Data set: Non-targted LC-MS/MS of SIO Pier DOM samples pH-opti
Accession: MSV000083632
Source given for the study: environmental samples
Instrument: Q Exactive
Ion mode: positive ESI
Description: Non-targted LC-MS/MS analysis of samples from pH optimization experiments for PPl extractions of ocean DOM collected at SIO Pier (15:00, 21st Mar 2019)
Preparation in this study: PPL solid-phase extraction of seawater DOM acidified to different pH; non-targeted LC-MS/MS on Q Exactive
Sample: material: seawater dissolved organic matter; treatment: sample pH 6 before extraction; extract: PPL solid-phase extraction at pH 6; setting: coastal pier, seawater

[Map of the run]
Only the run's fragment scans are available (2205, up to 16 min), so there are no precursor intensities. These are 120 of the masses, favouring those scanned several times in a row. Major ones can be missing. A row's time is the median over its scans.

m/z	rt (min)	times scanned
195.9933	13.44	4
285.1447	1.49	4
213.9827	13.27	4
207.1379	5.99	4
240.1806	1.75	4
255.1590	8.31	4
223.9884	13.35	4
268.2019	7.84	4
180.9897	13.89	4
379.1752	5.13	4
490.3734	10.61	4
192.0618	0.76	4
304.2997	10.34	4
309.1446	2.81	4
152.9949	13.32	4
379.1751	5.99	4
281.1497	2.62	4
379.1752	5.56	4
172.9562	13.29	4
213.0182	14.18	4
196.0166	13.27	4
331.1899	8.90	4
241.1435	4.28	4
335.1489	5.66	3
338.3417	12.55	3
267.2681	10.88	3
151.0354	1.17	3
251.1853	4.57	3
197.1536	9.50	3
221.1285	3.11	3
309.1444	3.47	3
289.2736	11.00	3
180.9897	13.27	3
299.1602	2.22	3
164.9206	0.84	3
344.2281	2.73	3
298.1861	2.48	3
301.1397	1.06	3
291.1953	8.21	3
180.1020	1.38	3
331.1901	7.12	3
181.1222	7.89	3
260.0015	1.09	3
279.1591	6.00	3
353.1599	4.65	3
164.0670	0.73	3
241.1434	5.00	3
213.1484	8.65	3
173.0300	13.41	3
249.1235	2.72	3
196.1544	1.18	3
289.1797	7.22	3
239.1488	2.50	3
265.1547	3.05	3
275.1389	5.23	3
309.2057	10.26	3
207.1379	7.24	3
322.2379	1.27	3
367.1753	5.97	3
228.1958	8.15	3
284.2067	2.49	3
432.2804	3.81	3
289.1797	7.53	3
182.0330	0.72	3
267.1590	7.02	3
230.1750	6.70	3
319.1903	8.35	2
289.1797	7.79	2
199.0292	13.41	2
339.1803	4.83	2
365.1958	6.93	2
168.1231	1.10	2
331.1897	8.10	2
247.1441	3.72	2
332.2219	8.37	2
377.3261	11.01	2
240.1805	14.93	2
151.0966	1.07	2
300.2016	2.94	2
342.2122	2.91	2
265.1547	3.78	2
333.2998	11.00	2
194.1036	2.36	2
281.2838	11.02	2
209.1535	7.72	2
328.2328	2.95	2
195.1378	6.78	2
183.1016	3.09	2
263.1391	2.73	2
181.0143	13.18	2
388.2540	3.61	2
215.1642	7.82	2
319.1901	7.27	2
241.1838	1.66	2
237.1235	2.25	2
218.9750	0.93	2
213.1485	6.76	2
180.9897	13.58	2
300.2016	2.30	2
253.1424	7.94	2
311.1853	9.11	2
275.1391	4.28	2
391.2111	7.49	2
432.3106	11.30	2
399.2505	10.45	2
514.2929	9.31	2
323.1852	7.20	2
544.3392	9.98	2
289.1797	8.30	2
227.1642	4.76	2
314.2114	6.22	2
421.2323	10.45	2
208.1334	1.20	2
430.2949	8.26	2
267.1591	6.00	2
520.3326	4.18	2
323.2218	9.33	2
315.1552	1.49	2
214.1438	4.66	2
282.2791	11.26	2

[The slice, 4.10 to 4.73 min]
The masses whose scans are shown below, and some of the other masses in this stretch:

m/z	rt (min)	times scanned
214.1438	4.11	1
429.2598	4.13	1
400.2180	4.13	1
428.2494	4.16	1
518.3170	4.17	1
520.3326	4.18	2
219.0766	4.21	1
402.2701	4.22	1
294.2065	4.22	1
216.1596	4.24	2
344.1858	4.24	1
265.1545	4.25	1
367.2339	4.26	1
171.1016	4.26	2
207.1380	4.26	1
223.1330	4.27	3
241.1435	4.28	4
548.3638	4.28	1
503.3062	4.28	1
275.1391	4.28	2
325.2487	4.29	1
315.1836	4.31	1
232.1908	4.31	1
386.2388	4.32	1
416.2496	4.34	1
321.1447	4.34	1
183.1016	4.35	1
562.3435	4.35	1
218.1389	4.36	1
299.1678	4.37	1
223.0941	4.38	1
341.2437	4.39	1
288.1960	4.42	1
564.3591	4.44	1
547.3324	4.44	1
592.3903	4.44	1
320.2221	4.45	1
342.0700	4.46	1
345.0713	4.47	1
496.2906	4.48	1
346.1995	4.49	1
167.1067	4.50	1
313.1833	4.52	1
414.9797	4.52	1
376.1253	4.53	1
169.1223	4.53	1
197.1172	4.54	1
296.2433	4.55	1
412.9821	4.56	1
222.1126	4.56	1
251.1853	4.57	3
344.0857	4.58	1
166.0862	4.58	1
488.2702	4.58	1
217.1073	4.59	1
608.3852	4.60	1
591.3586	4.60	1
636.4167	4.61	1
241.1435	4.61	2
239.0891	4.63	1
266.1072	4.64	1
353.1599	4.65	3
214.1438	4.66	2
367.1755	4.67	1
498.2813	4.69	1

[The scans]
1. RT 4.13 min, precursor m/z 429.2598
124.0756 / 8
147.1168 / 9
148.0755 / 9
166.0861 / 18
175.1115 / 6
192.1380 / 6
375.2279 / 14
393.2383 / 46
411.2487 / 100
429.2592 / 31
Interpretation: Likely formula C21H36N2O7 ([M+H]+, ion C21H37N2O7+). Confidence 0.98.
Peak assignments:
  124.0756 C7H10NO+
  147.1168 C11H15+
  148.0755 C9H10NO+
  166.0861 C9H12NO2+
  175.1115 C12H15O+
  192.1380 C12H18NO+
  375.2279 C21H31N2O4+ (loss of 3 H2O)
  393.2383 C21H33N2O5+ (loss of 2 H2O)
  411.2487 C21H35N2O6+ (loss of H2O)
  429.2592 C21H37N2O7+ precursor

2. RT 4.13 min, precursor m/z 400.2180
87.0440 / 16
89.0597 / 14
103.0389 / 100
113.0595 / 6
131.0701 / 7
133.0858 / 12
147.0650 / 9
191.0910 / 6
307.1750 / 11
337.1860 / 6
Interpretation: Tentative composition C16H34NO10+. Confidence 0.68.
Peak assignments:
  87.0440 C4H7O2+
  89.0597 C4H9O2+
  103.0389 C4H7O3+
  113.0595 C6H9O2+
  131.0701 C6H11O3+
  133.0858 C6H13O3+
  147.0650 C6H11O4+
  191.0910 C8H15O5+
  307.1750 C14H27O7+ (loss of C2H7NO3)
  337.1860 C15H29O8+ (loss of CH5NO2)

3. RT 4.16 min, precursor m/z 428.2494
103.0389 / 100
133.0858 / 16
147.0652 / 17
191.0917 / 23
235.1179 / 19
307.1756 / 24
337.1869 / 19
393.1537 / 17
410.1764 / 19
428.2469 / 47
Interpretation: Likely formula C18H34O10 ([M+NH4]+, ion C18H38NO10+). This scan alone may not settle the call. Confidence 0.83.
Peak assignments:
  103.0389 C4H7O3+
  133.0858 C6H13O3+
  147.0652 C6H11O4+
  191.0917 C8H15O5+
  235.1179 C10H19O6+
  307.1756 C14H27O7+
  428.2469 C18H38NO10+ precursor
Structure candidates for C18H34O10 [M+NH4]+, most likely first:
  O=C1COCCOCCOCCOCCOCCOCCOCCOCCO1 (in silico) (15%)
  not listed (85%)

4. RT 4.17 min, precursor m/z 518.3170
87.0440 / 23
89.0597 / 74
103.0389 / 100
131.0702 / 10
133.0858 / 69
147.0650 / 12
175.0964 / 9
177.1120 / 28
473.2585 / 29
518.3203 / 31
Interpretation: Likely formula C22H44O12 ([M+NH4]+, ion C22H48NO12+). Confidence 0.94. Likely class: Carboxylic acids and derivatives.
Peak assignments:
  87.0440 C4H7O2+
  89.0597 C4H9O2+
  103.0389 C4H7O3+
  131.0702 C6H11O3+
  133.0858 C6H13O3+
  147.0650 C6H11O4+
  175.0964 C8H15O4+
  177.1120 C8H17O4+
  473.2585 C20H41O12+ (loss of C2H7N)
  518.3203 C22H48NO12+ precursor
Structure candidates for C22H44O12 [M+NH4]+, most likely first:
  CCOC(=O)COCCOCCOCCOCCOCCOCCOCCOCCOCCO (in silico) (20%)
  COC(=O)CCOCCOCCOCCOCCOCCOCCOCCOCCOCCO (3%)
  not listed (77%)

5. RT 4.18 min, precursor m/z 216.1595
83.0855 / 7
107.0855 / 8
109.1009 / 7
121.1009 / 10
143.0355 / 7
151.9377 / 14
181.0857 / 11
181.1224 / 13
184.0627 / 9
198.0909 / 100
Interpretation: Tentative composition C11H22NO3+.

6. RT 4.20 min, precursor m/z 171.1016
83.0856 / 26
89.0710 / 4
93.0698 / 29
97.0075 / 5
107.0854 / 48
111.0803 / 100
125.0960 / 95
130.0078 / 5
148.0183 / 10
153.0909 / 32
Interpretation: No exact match. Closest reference: 3-phenyllactic acid, O=C(O)C(O)Cc1ccccc1 ([M+H]+ 167.0703), shifted by +4.0313 (+H4). (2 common, 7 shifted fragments) Likely C9H14O3, observed as [M+H]+. Probably four more hydrogens; the site is not known. Treat the relationship as a lead only.
Peak assignments:
  83.0856 C6H11+ (loss of C3H4O3)
  93.0698 C7H9+ (loss of C2H6O3)
  107.0854 C8H11+ (loss of CH2O2 + H2O)
  111.0803 C7H11O+ (loss of C2H4O2)
  125.0960 C8H13O+ (loss of CH2O2)
  153.0909 C9H13O2+ (loss of H2O)

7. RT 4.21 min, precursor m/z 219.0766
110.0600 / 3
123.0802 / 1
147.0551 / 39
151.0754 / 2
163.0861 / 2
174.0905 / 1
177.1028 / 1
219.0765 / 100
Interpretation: Tentatively O=C(O)CCn1cnc2ccccc2c1=O or a related isomer (C11H10N2O3, [M+H]+). Confidence 0.54. Likely class: Diazanaphthalenes.
Peak assignments:
  110.0600 C6H8NO+
  147.0551 C8H7N2O+ (loss of C3H4O2)
  163.0861 C9H11N2O+ (loss of C2O2)
  219.0765 C11H11N2O3+ precursor
Structure candidates for C11H10N2O3 [M+H]+, most likely first:
  O=C(O)CCn1cnc2ccccc2c1=O (13%)
  not listed (87%)

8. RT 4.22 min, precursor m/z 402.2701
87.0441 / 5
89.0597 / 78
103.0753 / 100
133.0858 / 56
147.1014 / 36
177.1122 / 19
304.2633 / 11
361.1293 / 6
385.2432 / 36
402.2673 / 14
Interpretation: [M+NH4]+ of C17H36O9, probably COCCOCCOCCOCCOCCOCCOCCOCCO. Confidence 0.75. Likely class: Organooxygen compounds.
Peak assignments:
  87.0441 C4H7O2+
  89.0597 C4H9O2+
  103.0753 C5H11O2+ from *CCOCCOC
  133.0858 C6H13O3+
  147.1014 C7H15O3+ from *CCOCCOCCOC
  177.1122 C8H17O4+
  385.2432 C17H37O9+ (loss of NH3)
  402.2673 C17H40NO9+ precursor
Structure candidates for C17H36O9 [M+NH4]+, most likely first:
  COCCOCCOCCOCCOCCOCCOCCOCCO (75%)
  not listed (25%)

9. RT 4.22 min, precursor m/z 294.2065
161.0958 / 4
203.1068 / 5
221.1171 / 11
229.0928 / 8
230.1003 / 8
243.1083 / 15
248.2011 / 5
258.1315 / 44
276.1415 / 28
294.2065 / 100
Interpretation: Tentative composition C17H28NO3+.

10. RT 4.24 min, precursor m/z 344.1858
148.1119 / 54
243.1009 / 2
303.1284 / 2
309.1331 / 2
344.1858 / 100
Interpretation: Tentative composition C20H26NO4+. Confidence 0.83.
Peak assignments:
  148.1119 C10H14N+
  344.1858 C20H26NO4+ precursor

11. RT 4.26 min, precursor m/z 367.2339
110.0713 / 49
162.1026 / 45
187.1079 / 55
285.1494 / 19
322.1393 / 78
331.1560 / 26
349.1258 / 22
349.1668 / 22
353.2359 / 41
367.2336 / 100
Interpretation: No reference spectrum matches. Formula: undetermined. Fragments with one fitting formula: 162.1026 C9H12N3+, 110.0713 C5H8N3+.

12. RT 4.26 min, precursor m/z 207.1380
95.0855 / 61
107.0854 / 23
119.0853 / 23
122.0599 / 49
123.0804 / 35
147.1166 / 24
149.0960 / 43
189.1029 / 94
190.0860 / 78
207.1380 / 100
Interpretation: The ion is C13H19O2+. Confidence 1.00.
Peak assignments:
  95.0855 C7H11+
  107.0854 C8H11+
  119.0853 C9H11+ (loss of C4H8O2)
  123.0804 C8H11O+ (loss of C5H8O)
  147.1166 C11H15+ (loss of C2H4O2)
  149.0960 C10H13O+ (loss of C3H6O)
  207.1380 C13H19O2+ precursor

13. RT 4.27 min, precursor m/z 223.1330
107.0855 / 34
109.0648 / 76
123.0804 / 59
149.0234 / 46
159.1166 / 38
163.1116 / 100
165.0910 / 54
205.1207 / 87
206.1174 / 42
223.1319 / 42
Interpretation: The ion is C13H19O3+. Confidence 1.00.
Peak assignments:
  107.0855 C8H11+
  109.0648 C7H9O+
  123.0804 C8H11O+
  159.1166 C12H15+ (loss of CH2O2 + H2O)
  163.1116 C11H15O+ (loss of C2H4O2)
  165.0910 C10H13O2+ (loss of C3H6O)
  223.1319 C13H19O3+ precursor

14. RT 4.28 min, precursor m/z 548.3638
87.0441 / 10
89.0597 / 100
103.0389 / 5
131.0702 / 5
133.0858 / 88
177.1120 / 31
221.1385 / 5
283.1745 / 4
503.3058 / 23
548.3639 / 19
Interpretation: Likely formula C24H50O12 ([M+NH4]+, ion C24H54NO12+). Confidence 0.94. Likely class: Organooxygen compounds.
Peak assignments:
  87.0441 C4H7O2+
  89.0597 C4H9O2+
  103.0389 C4H7O3+
  131.0702 C6H11O3+
  133.0858 C6H13O3+
  177.1120 C8H17O4+
  221.1385 C10H21O5+
  283.1745 C12H27O7+
  503.3058 C22H47O12+ (loss of C2H7N)
  548.3639 C24H54NO12+ precursor
Structure candidates for C24H50O12 [M+NH4]+, most likely first:
  CCOCCOCCOCCOCCOCCOCCOCCOCCOCCOCCOCCO (in silico) (13%)
  not listed (87%)

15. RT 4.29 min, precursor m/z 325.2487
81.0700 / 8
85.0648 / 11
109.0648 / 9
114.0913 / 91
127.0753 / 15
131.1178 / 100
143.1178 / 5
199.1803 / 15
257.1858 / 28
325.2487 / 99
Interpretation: Likely formula C18H32N2O3 ([M+H]+, ion C18H33N2O3+). Confidence 0.85.
Peak assignments:
  81.0700 C6H9+
  85.0648 C5H9O+
  109.0648 C7H9O+
  114.0913 C6H12NO+
  127.0753 C7H11O2+
  131.1178 C6H15N2O+
  143.1178 C7H15N2O+
  199.1803 C11H23N2O+
  257.1858 C13H25N2O3+ (loss of C5H8)
  325.2487 C18H33N2O3+ precursor

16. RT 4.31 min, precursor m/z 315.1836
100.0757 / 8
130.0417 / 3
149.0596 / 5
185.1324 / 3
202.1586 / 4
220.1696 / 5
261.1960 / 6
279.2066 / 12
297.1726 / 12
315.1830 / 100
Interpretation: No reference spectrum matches. Candidate ion formulas, none certain: C16H28ClN2O2+, score 0.09. Losses from the precursor: H2O to 297.1726, HCl to 279.2066. Fragments with one fitting formula: 100.0757 C5H10NO+.

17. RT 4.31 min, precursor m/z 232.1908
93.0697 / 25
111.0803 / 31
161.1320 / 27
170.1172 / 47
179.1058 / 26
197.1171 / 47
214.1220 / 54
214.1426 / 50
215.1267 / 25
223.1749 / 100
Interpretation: Tentative composition C12H26NO3+. The call may need more than this one scan. Confidence 0.82.
Peak assignments:
  93.0697 C7H9+
  111.0803 C7H11O+
  161.1320 C12H17+
  170.1172 C9H16NO2+

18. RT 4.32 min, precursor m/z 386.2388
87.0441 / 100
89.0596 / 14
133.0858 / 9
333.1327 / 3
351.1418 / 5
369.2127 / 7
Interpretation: Likely formula C16H32O9 ([M+NH4]+, ion C16H36NO9+). Confidence 0.96.
Peak assignments:
  87.0441 C4H7O2+
  89.0596 C4H9O2+
  133.0858 C6H13O3+
  369.2127 C16H33O9+ (loss of NH3)
Structure candidates for C16H32O9 [M+NH4]+, most likely first:
  CC(=O)OCCOCCOCCOCCOCCOCCOCCO (in silico) (7%)
  COC(=O)CCOCCOCCOCCOCCOCCOCCO (3%)
  not listed (90%)

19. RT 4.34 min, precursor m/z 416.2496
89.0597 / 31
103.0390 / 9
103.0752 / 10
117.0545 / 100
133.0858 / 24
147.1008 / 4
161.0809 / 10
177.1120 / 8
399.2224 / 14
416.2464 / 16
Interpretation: Tentatively COC(=O)COCCOCCOCCOCCOCCOCCOCCO or a related isomer (C17H34O10, [M+NH4]+). Confidence 0.52. Likely class: Carboxylic acids and derivatives.
Peak assignments:
  89.0597 C4H9O2+
  103.0390 C4H7O3+
  103.0752 C5H11O2+
  117.0545 C5H9O3+
  133.0858 C6H13O3+
  147.1008 C7H15O3+
  161.0809 C7H13O4+
  177.1120 C8H17O4+
  399.2224 C17H35O10+ (loss of NH3)
  416.2464 C17H38NO10+ precursor
Structure candidates for C17H34O10 [M+NH4]+, most likely first:
  COC(=O)COCCOCCOCCOCCOCCOCCOCCO (38%)
  not listed (62%)

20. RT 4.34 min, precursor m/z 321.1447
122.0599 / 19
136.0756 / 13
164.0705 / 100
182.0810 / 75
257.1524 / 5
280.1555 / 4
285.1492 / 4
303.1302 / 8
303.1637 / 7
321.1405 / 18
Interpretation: The ion is C16H21N2O5+. Confidence 0.97.
Peak assignments:
  122.0599 C7H8NO+
  136.0756 C8H10NO+
  164.0705 C9H10NO2+
  182.0810 C9H12NO3+
  321.1405 C16H21N2O5+ precursor

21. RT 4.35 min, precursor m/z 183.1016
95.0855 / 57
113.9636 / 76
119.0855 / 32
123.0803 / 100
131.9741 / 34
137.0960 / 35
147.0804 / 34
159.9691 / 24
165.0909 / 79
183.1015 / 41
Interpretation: Likely formula C10H14O3 ([M+H]+, ion C10H15O3+). Confidence 0.80.
Peak assignments:
  95.0855 C7H11+ (loss of C3H4O3)
  119.0855 C9H11+ (loss of CH2O2 + H2O)
  123.0803 C8H11O+ (loss of C2H4O2)
  137.0960 C9H13O+ (loss of CH2O2)
  147.0804 C10H11O+ (loss of 2 H2O)
  165.0909 C10H13O2+ (loss of H2O)
  183.1015 C10H15O3+ precursor

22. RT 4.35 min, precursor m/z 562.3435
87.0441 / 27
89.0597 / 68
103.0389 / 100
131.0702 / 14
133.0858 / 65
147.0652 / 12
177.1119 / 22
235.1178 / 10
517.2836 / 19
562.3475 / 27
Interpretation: Likely formula C24H48O13 ([M+NH4]+, ion C24H52NO13+). Confidence 0.99. Likely class: Carboxylic acids and derivatives.
Peak assignments:
  87.0441 C4H7O2+
  89.0597 C4H9O2+
  103.0389 C4H7O3+
  131.0702 C6H11O3+
  133.0858 C6H13O3+
  147.0652 C6H11O4+
  177.1119 C8H17O4+
  235.1178 C10H19O6+
  517.2836 C22H45O13+ (loss of C2H7N)
  562.3475 C24H52NO13+ precursor
Structure candidates for C24H48O13 [M+NH4]+, most likely first:
  CCOC(=O)COCCOCCOCCOCCOCCOCCOCCOCCOCCOCCO (in silico) (19%)
  COC(=O)CCOCCOCCOCCOCCOCCOCCOCCOCCOCCOCCO (3%)
  not listed (78%)

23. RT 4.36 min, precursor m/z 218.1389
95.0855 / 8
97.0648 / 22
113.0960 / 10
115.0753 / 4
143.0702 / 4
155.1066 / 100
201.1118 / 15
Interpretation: The ion is C10H20NO4+. Confidence 1.00.
Peak assignments:
  95.0855 C7H11+
  97.0648 C6H9O+
  113.0960 C7H13O+
  155.1066 C9H15O2+ (loss of CH5NO2)
  201.1118 C10H17O4+ (loss of NH3)

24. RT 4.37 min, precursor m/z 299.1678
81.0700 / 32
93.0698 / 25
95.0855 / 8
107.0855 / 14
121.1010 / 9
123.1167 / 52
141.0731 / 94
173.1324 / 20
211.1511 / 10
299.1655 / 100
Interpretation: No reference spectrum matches. Candidate ion formulas, none certain: C16H27O3S+, score 0.80. If C16H27O3S+: assigned ions: 211.1511 C13H23S+, 173.1324 C13H17+, 141.0731 C8H13S+, 123.1167 C9H15+, 121.1010 C9H13+, 107.0855 C8H11+, 95.0855 C7H11+, 93.0698 C7H9+, 81.0700 C6H9+.

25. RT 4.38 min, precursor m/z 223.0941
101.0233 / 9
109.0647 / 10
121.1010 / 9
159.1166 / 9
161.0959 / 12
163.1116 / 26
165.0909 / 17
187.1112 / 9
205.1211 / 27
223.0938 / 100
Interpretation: Likely formula C10H16O4 ([M+Na]+, ion C10H16NaO4+). Confidence 0.73.
Peak assignments:
  101.0233 C4H5O3+
  109.0647 C7H9O+
  121.1010 C9H13+
  165.0909 C10H13O2+
  223.0938 C10H16NaO4+ precursor

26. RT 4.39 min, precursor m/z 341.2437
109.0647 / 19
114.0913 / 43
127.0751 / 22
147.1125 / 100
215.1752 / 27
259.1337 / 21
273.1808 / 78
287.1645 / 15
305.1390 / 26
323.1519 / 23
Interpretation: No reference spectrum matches. Candidate ion formulas, none certain: C18H33N2O4+, score 0.34. Losses from the precursor: C5H8 to 273.1808. Fragments with one fitting formula: 147.1125 C6H15N2O2+, 127.0751 C7H11O2+, 114.0913 C6H12NO+, 109.0647 C7H9O+.

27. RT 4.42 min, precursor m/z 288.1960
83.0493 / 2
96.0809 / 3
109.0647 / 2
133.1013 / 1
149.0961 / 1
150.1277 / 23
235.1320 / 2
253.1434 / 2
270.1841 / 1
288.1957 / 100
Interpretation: The ion is C18H26NO2+. Confidence 0.98.
Peak assignments:
  83.0493 C5H7O+
  96.0809 C6H10N+
  109.0647 C7H9O+
  133.1013 C10H13+
  149.0961 C10H13O+
  150.1277 C10H16N+
  270.1841 C18H24NO+ (loss of H2O)
  288.1957 C18H26NO2+ precursor

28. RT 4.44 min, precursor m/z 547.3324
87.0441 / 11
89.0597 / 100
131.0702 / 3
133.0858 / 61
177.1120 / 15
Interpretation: [M+H]+ of C24H50O13, probably dodecaethylene glycol, OCCOCCOCCOCCOCCOCCOCCOCCOCCOCCOCCOCCO. Confidence 0.84. Likely class: Organooxygen compounds.
Peak assignments:
  87.0441 C4H7O2+
  89.0597 C4H9O2+ from *CCOCCO
  133.0858 C6H13O3+ from *CCOCCOCCO
  177.1120 C8H17O4+ from *CCOCCOCCOCCO
Structure candidates for C24H50O13 [M+H]+, most likely first:
  dodecaethylene glycol, OCCOCCOCCOCCOCCOCCOCCOCCOCCOCCOCCOCCO (84%)
  not listed (16%)

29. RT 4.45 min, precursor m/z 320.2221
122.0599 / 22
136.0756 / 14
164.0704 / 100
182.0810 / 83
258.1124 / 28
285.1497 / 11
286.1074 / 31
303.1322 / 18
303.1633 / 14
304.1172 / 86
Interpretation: Likely formula C19H29NO3 ([M+H]+, ion C19H30NO3+). Confidence 0.81.
Peak assignments:
  122.0599 C7H8NO+
  136.0756 C8H10NO+
  164.0704 C9H10NO2+
  182.0810 C9H12NO3+

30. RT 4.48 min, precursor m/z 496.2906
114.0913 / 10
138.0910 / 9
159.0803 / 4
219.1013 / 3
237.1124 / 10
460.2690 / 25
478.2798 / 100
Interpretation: The ion is C26H42NO8+. Confidence 1.00.
Peak assignments:
  114.0913 C6H12NO+
  138.0910 C8H12NO+
  237.1124 C13H17O4+
  460.2690 C26H38NO6+ (loss of 2 H2O)
  478.2798 C26H40NO7+ (loss of H2O)

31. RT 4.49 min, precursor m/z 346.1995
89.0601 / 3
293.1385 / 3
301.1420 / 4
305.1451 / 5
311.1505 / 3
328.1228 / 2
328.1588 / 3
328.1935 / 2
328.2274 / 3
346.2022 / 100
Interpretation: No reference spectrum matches. Formula: undetermined. Losses from the precursor: C2H7N to 301.1420. Fragments with one fitting formula: 89.0601 C4H9O2+.

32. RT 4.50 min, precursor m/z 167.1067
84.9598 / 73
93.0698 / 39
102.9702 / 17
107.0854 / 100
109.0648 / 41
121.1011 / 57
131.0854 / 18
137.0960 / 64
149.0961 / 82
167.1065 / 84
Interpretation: The ion is C10H15O2+. Confidence 1.00.
Peak assignments:
  93.0698 C7H9+ (loss of C3H6O2)
  107.0854 C8H11+ (loss of C2H4O2)
  109.0648 C7H9O+ (loss of C3H6O)
  121.1011 C9H13+ (loss of CH2O2)
  131.0854 C10H11+ (loss of 2 H2O)
  137.0960 C9H13O+ (loss of CH2O)
  149.0961 C10H13O+ (loss of H2O)
  167.1065 C10H15O2+ precursor

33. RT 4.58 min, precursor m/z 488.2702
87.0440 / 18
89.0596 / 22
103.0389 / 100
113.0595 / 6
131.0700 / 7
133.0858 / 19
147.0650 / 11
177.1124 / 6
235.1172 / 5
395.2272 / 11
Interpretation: Likely formula C20H38O12 ([M+NH4]+, ion C20H42NO12+). Confidence 0.88. Likely class: Carboxylic acids and derivatives.
Peak assignments:
  87.0440 C4H7O2+
  89.0596 C4H9O2+
  103.0389 C4H7O3+
  113.0595 C6H9O2+
  131.0700 C6H11O3+
  133.0858 C6H13O3+
  147.0650 C6H11O4+
  177.1124 C8H17O4+
  235.1172 C10H19O6+
  395.2272 C18H35O9+ (loss of C2H7NO3)
Structure candidates for C20H38O12 [M+NH4]+, most likely first:
  CCOC(=O)COCCOCCOCCOCCOCCOCCOCCOCC(=O)O (in silico) (15%)
  COC(=O)CCOCCOCCOCCOCCOCCOCCOCCOCC(=O)O (13%)
  COC(=O)COCCOCCOCCOCCOCCOCCOCCOCC(=O)OC (4%)
  CC(=O)OCCOCCOCCOCCOCCOCCOCCOCCOCC(=O)O (3%)
  not listed (65%)

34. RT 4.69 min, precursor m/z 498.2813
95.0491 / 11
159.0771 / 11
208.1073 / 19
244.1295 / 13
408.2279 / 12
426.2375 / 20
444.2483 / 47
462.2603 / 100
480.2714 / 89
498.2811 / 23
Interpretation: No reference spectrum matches. Candidate ion formulas, none certain: C24H40N3O8+, score 0.73. The first would be C24H39N3O8 as [M+H]+. If C24H40N3O8+: assigned product ions: 480.2714 C24H38N3O7+, 462.2603 C24H36N3O6+, 444.2483 C24H34N3O5+, 426.2375 C24H32N3O4+, 408.2279 C24H30N3O3+, 244.1295 C10H18N3O4+, 208.1073 C10H14N3O2+, 159.0771 C6H11N2O3+, 95.0491 C6H7O+. Losses from the precursor: H2O to 480.2714, 2 H2O to 462.2603, 3 H2O to 444.2483.

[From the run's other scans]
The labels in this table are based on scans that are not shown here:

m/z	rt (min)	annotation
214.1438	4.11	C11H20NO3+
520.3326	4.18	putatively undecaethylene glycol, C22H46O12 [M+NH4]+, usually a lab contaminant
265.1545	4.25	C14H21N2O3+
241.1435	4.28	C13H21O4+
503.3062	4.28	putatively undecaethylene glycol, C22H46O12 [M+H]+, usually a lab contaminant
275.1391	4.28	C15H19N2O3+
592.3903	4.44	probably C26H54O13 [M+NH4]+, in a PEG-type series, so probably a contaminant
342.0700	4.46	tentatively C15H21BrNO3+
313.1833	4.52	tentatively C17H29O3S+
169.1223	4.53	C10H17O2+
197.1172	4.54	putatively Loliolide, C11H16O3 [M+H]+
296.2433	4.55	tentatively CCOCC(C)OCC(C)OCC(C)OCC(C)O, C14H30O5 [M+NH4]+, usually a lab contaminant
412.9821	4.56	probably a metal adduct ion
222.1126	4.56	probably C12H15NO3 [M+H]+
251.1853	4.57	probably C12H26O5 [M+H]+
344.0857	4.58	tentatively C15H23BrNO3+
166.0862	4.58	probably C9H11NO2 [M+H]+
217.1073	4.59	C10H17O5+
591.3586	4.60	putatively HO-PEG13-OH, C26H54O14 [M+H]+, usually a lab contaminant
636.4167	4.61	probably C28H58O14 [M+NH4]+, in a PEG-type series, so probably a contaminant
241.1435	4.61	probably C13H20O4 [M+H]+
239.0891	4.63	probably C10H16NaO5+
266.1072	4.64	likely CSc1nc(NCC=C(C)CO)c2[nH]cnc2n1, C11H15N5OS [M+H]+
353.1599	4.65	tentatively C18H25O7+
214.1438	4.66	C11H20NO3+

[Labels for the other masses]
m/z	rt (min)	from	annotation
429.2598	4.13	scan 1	probably C21H36N2O7 [M+H]+
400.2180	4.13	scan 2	tentatively C16H34NO10+
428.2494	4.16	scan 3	probably C18H34O10 [M+NH4]+
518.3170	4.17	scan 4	probably C22H44O12 [M+NH4]+, in a PEG-type series, so probably a contaminant
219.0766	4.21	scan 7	tentatively O=C(O)CCn1cnc2ccccc2c1=O or an isomer, C11H10N2O3 [M+H]+
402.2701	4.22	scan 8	likely COCCOCCOCCOCCOCCOCCOCCOCCO, C17H36O9 [M+NH4]+, usually a lab contaminant
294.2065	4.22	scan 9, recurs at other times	tentatively C17H28NO3+ (perhaps background, or a peak's tail)
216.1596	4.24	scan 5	tentatively C11H22NO3+
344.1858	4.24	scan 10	tentatively C20H26NO4+
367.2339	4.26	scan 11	unassigned
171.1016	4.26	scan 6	probably C9H14O3 [M+H]+
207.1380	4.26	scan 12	C13H19O2+
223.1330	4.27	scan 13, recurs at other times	C13H19O3+ (perhaps background, or a peak's tail)
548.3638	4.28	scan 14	probably C24H50O12 [M+NH4]+, in a PEG-type series, so probably a contaminant
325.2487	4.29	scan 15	probably C18H32N2O3 [M+H]+
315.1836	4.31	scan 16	unassigned
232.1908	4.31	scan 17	tentatively C12H26NO3+
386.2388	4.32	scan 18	probably C16H32O9 [M+NH4]+
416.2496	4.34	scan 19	tentatively COC(=O)COCCOCCOCCOCCOCCOCCOCCO or an isomer, C17H34O10 [M+NH4]+, usually a lab contaminant
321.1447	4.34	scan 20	C16H21N2O5+
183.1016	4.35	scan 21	probably C10H14O3 [M+H]+
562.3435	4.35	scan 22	probably C24H48O13 [M+NH4]+, in a PEG-type series, so probably a contaminant
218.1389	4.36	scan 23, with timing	probably [M+NH4]+ of the molecule that gives 223.0941 (C10H16O4)
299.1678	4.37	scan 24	unassigned
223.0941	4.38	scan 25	probably C10H16O4 [M+Na]+
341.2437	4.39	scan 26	unassigned
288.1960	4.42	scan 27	C18H26NO2+
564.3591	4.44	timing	probably [M+NH4]+ of the molecule that gives 547.3324 (likely dodecaethylene glycol), usually a lab contaminant
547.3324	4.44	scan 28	likely dodecaethylene glycol, C24H50O13 [M+H]+, usually a lab contaminant
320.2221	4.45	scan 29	probably C19H29NO3 [M+H]+
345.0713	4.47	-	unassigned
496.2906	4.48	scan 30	C26H42NO8+
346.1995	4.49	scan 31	unassigned
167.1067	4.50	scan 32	C10H15O2+
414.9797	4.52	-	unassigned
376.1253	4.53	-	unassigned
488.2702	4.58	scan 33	probably C20H38O12 [M+NH4]+
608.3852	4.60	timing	probably [M+NH4]+ of the molecule that gives 591.3586 (putatively HO-PEG13-OH), usually a lab contaminant
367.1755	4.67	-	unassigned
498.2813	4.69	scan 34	unassigned

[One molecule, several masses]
- At 4.38 min, 2 masses probably come from one molecule, C10H16O4: 223.0941 [M+Na]+ and 218.1389 [M+NH4]+.
- At 4.44 min, 2 masses probably come from one molecule, likely dodecaethylene glycol (C24H50O13), usually a lab contaminant: 547.3324 [M+H]+ and 564.3591 [M+NH4]+.
- At 4.60 min, 2 masses probably come from one molecule, putatively HO-PEG13-OH (C26H54O14), usually a lab contaminant: 591.3586 [M+H]+ and 608.3852 [M+NH4]+.